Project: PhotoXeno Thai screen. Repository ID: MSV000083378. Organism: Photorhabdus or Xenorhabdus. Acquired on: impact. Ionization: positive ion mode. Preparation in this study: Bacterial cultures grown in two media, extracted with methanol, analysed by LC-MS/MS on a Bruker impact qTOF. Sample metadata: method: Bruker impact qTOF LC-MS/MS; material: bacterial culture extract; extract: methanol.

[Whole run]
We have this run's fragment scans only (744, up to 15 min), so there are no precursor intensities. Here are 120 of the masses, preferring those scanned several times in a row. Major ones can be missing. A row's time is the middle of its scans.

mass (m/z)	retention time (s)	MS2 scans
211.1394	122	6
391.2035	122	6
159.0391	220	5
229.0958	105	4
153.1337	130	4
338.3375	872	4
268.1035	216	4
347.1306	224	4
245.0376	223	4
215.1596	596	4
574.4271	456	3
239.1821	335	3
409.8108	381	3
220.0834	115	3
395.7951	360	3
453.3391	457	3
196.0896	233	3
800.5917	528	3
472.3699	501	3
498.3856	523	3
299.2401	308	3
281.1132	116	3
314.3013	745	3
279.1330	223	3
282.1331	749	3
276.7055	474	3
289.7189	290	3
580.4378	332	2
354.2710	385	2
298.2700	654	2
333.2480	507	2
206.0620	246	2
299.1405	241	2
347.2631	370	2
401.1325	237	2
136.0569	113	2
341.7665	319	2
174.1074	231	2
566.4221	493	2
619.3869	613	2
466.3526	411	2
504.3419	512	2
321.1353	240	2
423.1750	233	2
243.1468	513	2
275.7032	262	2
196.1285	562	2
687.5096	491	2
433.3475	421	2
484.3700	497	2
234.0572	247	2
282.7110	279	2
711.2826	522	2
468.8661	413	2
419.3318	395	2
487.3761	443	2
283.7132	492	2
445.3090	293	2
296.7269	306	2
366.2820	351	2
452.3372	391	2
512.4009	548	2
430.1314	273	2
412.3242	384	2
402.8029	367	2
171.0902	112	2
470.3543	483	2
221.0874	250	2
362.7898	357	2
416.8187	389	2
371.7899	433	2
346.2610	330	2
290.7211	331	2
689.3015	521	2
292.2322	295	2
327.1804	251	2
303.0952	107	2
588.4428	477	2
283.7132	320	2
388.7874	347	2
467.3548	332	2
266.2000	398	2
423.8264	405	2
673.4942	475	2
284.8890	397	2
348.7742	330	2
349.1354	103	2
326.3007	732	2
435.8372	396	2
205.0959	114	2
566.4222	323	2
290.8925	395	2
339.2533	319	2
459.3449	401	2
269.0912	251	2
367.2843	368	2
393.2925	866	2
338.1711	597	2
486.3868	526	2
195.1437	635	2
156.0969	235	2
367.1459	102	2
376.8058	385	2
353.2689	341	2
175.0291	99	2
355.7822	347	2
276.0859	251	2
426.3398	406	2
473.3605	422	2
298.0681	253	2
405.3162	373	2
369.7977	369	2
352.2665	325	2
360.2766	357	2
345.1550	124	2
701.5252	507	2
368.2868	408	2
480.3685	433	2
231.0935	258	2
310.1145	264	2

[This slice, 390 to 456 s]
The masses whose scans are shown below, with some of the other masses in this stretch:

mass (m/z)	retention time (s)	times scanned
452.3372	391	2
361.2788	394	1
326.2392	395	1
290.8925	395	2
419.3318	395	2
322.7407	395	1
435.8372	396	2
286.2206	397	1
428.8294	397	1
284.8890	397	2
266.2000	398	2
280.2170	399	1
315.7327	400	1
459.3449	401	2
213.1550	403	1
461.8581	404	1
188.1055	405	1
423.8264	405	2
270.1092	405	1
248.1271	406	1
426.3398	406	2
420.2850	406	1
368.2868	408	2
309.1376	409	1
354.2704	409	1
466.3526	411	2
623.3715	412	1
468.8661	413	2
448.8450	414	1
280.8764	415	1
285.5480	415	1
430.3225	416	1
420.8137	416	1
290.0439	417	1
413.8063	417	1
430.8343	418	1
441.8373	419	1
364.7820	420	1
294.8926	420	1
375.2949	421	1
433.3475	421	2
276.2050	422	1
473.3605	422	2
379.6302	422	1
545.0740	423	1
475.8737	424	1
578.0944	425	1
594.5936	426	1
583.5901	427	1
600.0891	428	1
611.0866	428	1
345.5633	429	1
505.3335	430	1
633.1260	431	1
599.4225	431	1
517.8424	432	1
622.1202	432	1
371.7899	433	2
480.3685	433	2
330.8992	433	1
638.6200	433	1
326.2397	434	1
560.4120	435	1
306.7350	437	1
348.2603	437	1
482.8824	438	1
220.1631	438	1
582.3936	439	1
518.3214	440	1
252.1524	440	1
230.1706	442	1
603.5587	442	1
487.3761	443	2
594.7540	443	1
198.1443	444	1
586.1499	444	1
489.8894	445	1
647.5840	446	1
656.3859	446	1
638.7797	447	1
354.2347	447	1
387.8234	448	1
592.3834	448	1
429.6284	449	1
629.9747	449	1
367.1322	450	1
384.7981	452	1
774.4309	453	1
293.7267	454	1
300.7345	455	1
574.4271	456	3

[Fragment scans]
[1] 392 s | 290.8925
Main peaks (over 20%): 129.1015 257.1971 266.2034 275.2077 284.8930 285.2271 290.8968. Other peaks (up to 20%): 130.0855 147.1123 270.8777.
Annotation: Formula: undetermined. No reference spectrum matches.

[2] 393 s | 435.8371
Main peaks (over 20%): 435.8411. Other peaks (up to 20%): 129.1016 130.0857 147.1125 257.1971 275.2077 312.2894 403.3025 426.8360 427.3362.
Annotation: Formula: undetermined. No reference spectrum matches.

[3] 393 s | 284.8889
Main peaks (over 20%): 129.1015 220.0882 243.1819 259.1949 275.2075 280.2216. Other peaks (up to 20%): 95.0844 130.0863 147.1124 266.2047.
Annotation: Formula: undetermined. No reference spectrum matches.

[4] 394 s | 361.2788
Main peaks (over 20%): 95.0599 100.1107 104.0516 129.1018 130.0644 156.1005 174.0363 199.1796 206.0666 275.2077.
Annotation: Fragments with one fitting formula: 100.1107 C6H14N+. Formula: undetermined. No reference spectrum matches.

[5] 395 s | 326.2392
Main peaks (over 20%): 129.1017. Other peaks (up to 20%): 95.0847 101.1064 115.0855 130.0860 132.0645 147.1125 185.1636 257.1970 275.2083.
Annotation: Fragments with one fitting formula: 132.0645 C5H10NO3+, 115.0855 C5H11N2O+, 101.1064 C5H13N2+. Formula: undetermined. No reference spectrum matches.

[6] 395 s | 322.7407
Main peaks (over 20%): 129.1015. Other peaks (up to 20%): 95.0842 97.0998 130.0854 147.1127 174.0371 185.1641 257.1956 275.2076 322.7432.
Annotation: Fragments with one fitting formula: 97.0998 C7H13+. Formula: undetermined. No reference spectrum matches.

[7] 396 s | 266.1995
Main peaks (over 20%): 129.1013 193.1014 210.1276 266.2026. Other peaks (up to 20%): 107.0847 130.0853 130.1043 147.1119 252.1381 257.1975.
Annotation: Formula: undetermined. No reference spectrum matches.

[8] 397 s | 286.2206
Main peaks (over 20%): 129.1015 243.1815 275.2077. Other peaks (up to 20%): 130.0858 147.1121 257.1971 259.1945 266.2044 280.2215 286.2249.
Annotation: Formula: undetermined. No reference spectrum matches.

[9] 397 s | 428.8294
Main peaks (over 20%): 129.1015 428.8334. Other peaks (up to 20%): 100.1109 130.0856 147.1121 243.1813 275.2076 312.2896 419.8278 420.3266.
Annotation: Fragments with one fitting formula: 100.1109 C6H14N+. Formula: undetermined. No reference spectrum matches.

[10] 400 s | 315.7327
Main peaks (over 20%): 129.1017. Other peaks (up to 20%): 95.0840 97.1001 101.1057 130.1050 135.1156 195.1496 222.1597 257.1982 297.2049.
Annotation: Fragments with one fitting formula: 101.1057 C5H13N2+, 97.1001 C7H13+. Formula: undetermined. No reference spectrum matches.

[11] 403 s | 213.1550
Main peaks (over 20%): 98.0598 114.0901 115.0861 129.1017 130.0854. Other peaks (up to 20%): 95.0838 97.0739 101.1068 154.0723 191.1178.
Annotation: Fragments with one fitting formula: 101.1068 C5H13N2+. Formula: undetermined. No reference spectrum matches.

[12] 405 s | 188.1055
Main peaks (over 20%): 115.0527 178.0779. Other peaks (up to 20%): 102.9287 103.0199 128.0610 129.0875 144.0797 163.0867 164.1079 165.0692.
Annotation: Ion formula probably C12H14NO+.
Assigned peaks: m/z 115.0527 C9H7+ (loss of C3H7NO); m/z 144.0797 C10H10N+ (loss of C2H4O)

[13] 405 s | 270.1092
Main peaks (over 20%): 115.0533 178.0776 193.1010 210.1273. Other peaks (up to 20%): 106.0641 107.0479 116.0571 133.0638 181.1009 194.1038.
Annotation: C16H16NO3+; most likely C16H15NO3 as [M+H]+. No structure assigned.
Assigned peaks: m/z 106.0641 C7H8N+ (loss of C9H8O3); m/z 107.0479 C7H7O+ (loss of C9H9NO2); m/z 115.0533 C9H7+ (loss of C7H9NO3); m/z 133.0638 C9H9O+ (loss of C7H7NO2); m/z 181.1009 C14H13+ (loss of C2H3NO3); m/z 193.1010 C15H13+ (loss of CH3NO3)

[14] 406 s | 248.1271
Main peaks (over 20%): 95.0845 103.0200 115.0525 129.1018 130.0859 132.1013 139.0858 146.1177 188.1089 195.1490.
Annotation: Formula: undetermined. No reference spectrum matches.

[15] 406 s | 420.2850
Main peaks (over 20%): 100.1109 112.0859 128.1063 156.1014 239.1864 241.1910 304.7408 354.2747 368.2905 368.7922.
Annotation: Fragments with one fitting formula: 100.1109 C6H14N+. Ranked ion formulas (unconfirmed): C20H42N3O4S+, score 0.08. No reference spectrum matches.

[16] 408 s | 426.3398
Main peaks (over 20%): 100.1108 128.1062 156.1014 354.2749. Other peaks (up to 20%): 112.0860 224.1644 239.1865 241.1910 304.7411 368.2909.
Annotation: Fragments with one fitting formula: 100.1108 C6H14N+. Formula: undetermined. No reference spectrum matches.

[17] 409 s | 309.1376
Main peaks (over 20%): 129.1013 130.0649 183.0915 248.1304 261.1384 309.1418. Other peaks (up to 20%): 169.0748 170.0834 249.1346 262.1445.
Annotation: Formula: undetermined. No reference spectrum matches.

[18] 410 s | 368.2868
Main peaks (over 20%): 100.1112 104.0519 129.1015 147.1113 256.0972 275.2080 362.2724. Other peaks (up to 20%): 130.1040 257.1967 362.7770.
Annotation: Fragments with one fitting formula: 100.1112 C6H14N+. Formula: undetermined. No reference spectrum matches.

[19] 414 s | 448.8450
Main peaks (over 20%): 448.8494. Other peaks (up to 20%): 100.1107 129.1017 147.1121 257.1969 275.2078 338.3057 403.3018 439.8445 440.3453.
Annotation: Fragments with one fitting formula: 100.1107 C6H14N+. Formula: undetermined. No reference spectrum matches.

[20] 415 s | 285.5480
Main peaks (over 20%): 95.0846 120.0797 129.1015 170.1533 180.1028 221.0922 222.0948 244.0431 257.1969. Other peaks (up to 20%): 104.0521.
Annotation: Formula: undetermined. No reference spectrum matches.

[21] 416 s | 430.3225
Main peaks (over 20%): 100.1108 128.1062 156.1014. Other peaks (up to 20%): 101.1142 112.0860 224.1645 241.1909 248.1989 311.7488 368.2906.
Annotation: Fragments with one fitting formula: 100.1108 C6H14N+. Ranked ion formulas (unconfirmed): C22H44N3O5+, score 0.09. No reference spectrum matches.

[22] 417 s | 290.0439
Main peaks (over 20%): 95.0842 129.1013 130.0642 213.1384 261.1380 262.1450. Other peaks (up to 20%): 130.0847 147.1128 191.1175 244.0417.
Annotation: Ion formula probably C14H12NO4S+. A better scan would help confirm this. Much of the strong signal is not assigned to this ion.

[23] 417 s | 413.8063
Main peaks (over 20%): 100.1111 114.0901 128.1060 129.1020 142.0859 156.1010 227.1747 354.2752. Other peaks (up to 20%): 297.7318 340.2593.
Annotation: Fragments with one fitting formula: 100.1111 C6H14N+. Formula: undetermined. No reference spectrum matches.

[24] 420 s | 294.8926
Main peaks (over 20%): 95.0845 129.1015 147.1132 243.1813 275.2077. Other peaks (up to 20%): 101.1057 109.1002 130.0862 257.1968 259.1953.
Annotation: Formula: undetermined. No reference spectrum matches.

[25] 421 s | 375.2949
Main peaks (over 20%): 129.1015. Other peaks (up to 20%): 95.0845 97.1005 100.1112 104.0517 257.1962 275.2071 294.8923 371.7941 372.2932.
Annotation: Fragments with one fitting formula: 100.1112 C6H14N+, 97.1005 C7H13+. Formula: undetermined. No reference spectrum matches.

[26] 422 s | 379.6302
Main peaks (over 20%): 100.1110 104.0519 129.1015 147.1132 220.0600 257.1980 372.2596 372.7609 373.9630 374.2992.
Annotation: Fragments with one fitting formula: 100.1110 C6H14N+. Formula: undetermined. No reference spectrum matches.

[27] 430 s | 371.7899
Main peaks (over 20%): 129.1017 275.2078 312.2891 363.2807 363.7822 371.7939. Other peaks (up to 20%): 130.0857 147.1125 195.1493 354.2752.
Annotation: Formula: undetermined. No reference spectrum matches.

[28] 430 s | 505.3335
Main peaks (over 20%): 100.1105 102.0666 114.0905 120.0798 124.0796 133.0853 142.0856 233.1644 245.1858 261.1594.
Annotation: [M+H]+ of C27H44N4O5; a weak lead is CC(C)CC(N)C(=O)NC(CC(C)C)C(=O)NC(Cc1ccccc1)C(=O)NC(CC(C)C)C(=O)O or something close to it.
Assigned peaks: m/z 100.1105 C6H14N+; m/z 102.0666 C3H8N3O+; m/z 114.0905 C6H12NO+; m/z 120.0798 C8H10N+; m/z 142.0856 C7H12NO2+; m/z 233.1644 C14H21N2O+

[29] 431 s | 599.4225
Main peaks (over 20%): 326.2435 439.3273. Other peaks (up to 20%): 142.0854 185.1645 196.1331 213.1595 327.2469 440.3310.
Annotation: [M+H]+ of C33H54N6O4; a weak lead is Rhabdopeptide I, CNC(C(=O)NC(C(=O)N(C)C(C(=O)N(C)C(C(=O)NCCc1c[nH]c2ccccc12)C(C)C)C(C)C)C(C)C)C(C)C or something close to it.
Assigned peaks: m/z 185.1645 C10H21N2O+; m/z 196.1331 C11H18NO2+; m/z 213.1595 C11H21N2O2+

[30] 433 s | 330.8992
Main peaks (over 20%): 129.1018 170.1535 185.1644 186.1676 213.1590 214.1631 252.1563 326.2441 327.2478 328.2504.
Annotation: Formula: undetermined. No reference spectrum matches.

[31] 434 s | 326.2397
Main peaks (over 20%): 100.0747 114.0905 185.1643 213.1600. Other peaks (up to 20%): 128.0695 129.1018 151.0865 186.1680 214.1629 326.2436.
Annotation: Ion formula probably C17H32N3O3+. May be an in-source fragment.
Assigned peaks: m/z 100.0747 C5H10NO+; m/z 114.0905 C6H12NO+; m/z 128.0695 C6H10NO2+ (loss of C11H22N2O); m/z 129.1018 C6H13N2O+ (loss of C11H19NO2); m/z 151.0865 C8H11N2O+ (loss of C9H21NO2); m/z 185.1643 C10H21N2O+ (loss of C7H11NO2); m/z 326.2436 precursor

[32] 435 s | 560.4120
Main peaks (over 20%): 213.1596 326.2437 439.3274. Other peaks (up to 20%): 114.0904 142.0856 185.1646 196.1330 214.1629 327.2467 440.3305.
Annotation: [M+H]+ of C31H53N5O4; a weak lead is CNC(C(=O)NC(C(=O)N(C)C(C(=O)N(C)C(C(=O)NCCc1ccccc1)C(C)C)C(C)C)C(C)C)C(C)C or something close to it. Class: Carboxylic acids and derivatives.
Assigned peaks: m/z 142.0856 C7H12NO2+; m/z 185.1646 C10H21N2O+; m/z 196.1330 C11H18NO2+; m/z 213.1596 C11H21N2O2+

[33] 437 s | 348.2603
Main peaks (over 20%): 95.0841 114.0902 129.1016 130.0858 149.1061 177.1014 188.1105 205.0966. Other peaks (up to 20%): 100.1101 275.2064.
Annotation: Fragments with one fitting formula: 100.1101 C6H14N+. Formula: undetermined. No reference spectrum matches.

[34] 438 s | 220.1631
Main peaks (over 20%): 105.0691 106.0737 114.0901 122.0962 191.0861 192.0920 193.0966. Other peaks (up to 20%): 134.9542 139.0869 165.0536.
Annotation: Formula: undetermined. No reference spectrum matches.

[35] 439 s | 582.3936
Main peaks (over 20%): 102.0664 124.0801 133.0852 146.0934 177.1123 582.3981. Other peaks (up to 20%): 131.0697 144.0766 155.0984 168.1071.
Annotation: Elutes with scan 32, and the two masses fit one molecule, C31H53N5O4, as [M+H]+ there and [M+Na]+ here. So this ion is probably C31H53N5NaO4+.
Assigned peaks: m/z 102.0664 C3H8N3O+; m/z 131.0697 C6H11O3+; m/z 582.3981 precursor

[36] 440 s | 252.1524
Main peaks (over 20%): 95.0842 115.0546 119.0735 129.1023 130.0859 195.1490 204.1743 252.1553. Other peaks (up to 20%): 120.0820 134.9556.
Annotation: Formula: undetermined. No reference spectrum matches.

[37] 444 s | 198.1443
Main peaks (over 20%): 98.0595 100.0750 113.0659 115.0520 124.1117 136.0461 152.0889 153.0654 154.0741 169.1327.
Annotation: Formula: undetermined. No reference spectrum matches.

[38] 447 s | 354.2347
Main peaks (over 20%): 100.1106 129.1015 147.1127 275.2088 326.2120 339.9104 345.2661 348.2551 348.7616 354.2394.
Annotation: Fragments with one fitting formula: 100.1106 C6H14N+. Formula: undetermined. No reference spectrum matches.

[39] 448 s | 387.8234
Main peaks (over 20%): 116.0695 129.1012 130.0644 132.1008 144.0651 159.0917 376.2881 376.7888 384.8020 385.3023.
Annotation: Fragments with one fitting formula: 116.0695 C5H10NO2+. Formula: undetermined. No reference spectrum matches.

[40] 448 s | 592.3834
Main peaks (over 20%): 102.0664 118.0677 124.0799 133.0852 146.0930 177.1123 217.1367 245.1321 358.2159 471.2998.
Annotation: C31H54N5O4S+; most likely C31H53N5O4S as [M+H]+. No structure assigned. Class: Carboxylic acids and derivatives. A better scan would help confirm this.
Assigned peaks: m/z 102.0664 C3H8N3O+; m/z 118.0677 C5H12NS+; m/z 217.1367 C10H21N2OS+

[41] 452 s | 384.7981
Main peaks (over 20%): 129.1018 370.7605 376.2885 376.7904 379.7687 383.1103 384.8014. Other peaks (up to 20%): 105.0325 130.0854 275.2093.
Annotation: Formula: undetermined. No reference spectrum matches.

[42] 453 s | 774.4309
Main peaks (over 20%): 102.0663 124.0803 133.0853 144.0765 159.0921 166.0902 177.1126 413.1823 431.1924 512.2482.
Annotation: Ion formula probably C38H60N7O10+. A better scan would help confirm this.
Assigned peaks: m/z 102.0663 C3H8N3O+; m/z 144.0765 C5H10N3O2+; m/z 159.0921 C10H11N2+

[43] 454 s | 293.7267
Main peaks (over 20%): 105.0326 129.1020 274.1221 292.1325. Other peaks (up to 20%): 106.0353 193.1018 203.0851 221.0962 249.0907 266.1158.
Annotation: Formula: undetermined. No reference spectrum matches.

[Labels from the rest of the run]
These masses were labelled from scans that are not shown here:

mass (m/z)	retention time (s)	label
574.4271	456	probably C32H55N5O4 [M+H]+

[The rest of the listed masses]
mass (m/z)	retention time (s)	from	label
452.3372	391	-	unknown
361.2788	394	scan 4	unknown
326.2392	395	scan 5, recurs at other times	unknown (perhaps background, or a peak's tail)
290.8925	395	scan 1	unknown
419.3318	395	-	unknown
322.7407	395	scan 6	unknown
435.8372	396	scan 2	unknown
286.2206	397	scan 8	unknown
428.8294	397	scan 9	unknown
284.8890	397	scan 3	unknown
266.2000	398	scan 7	unknown
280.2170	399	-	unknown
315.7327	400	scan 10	unknown
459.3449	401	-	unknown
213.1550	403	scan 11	unknown
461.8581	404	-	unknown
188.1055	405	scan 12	tentatively C12H14NO+
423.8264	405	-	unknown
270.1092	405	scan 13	probably C16H15NO3 [M+H]+
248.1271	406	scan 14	unknown
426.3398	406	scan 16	unknown
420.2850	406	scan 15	unknown
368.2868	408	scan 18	unknown
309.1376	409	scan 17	unknown
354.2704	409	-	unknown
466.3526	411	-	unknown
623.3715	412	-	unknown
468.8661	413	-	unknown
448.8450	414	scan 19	unknown
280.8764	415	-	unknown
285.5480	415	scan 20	unknown
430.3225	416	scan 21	unknown
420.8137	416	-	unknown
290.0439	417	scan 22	tentatively C14H12NO4S+ (the spectrum may be mixed)
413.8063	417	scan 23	unknown
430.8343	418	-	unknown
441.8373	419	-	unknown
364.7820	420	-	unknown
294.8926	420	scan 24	unknown
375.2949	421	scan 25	unknown
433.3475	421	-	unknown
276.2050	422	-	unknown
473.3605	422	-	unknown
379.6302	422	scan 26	unknown
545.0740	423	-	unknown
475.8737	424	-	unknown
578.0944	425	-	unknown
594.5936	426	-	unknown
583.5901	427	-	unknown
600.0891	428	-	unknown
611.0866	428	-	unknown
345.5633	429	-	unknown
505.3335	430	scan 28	tentatively CC(C)CC(N)C(=O)NC(CC(C)C)C(=O)NC(Cc1ccccc1)C(=O)NC(CC(C)C)C(=O)O or an isomer, C27H44N4O5 [M+H]+
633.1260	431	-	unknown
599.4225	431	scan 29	tentatively Rhabdopeptide I or an isomer, C33H54N6O4 [M+H]+
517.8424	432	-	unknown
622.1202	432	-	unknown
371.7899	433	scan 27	unknown
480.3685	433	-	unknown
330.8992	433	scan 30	unknown
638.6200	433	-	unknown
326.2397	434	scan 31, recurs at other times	tentatively C17H32N3O3+ (perhaps background, or a peak's tail)
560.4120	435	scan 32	tentatively CNC(C(=O)NC(C(=O)N(C)C(C(=O)N(C)C(C(=O)NCCc1ccccc1)C(C)C)C(C)C)C(C)C)C(C)C or an isomer, C31H53N5O4 [M+H]+
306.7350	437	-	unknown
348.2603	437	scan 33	unknown
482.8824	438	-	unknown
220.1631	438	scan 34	unknown
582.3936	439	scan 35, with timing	probably [M+Na]+ of the molecule that gives 560.4120 (C31H53N5O4)
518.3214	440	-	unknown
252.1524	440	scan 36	unknown
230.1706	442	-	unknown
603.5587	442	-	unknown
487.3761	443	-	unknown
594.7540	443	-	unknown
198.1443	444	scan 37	unknown
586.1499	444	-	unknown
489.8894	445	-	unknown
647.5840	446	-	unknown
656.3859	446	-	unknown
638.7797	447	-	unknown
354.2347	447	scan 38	unknown
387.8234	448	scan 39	unknown
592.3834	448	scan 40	probably C31H53N5O4S [M+H]+
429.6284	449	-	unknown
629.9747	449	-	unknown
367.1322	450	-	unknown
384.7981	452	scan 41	unknown
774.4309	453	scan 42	tentatively C38H60N7O10+
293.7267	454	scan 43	unknown
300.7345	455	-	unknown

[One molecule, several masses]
- At 435 s, 2 masses probably come from one molecule, tentatively CNC(C(=O)NC(C(=O)N(C)C(C(=O)N(C)C(C(=O)NCCc1ccccc1)C(C)C)C(C)C)C(C)C)C(C)C or an isomer (C31H53N5O4): 560.4120 [M+H]+ and 582.3936 [M+Na]+.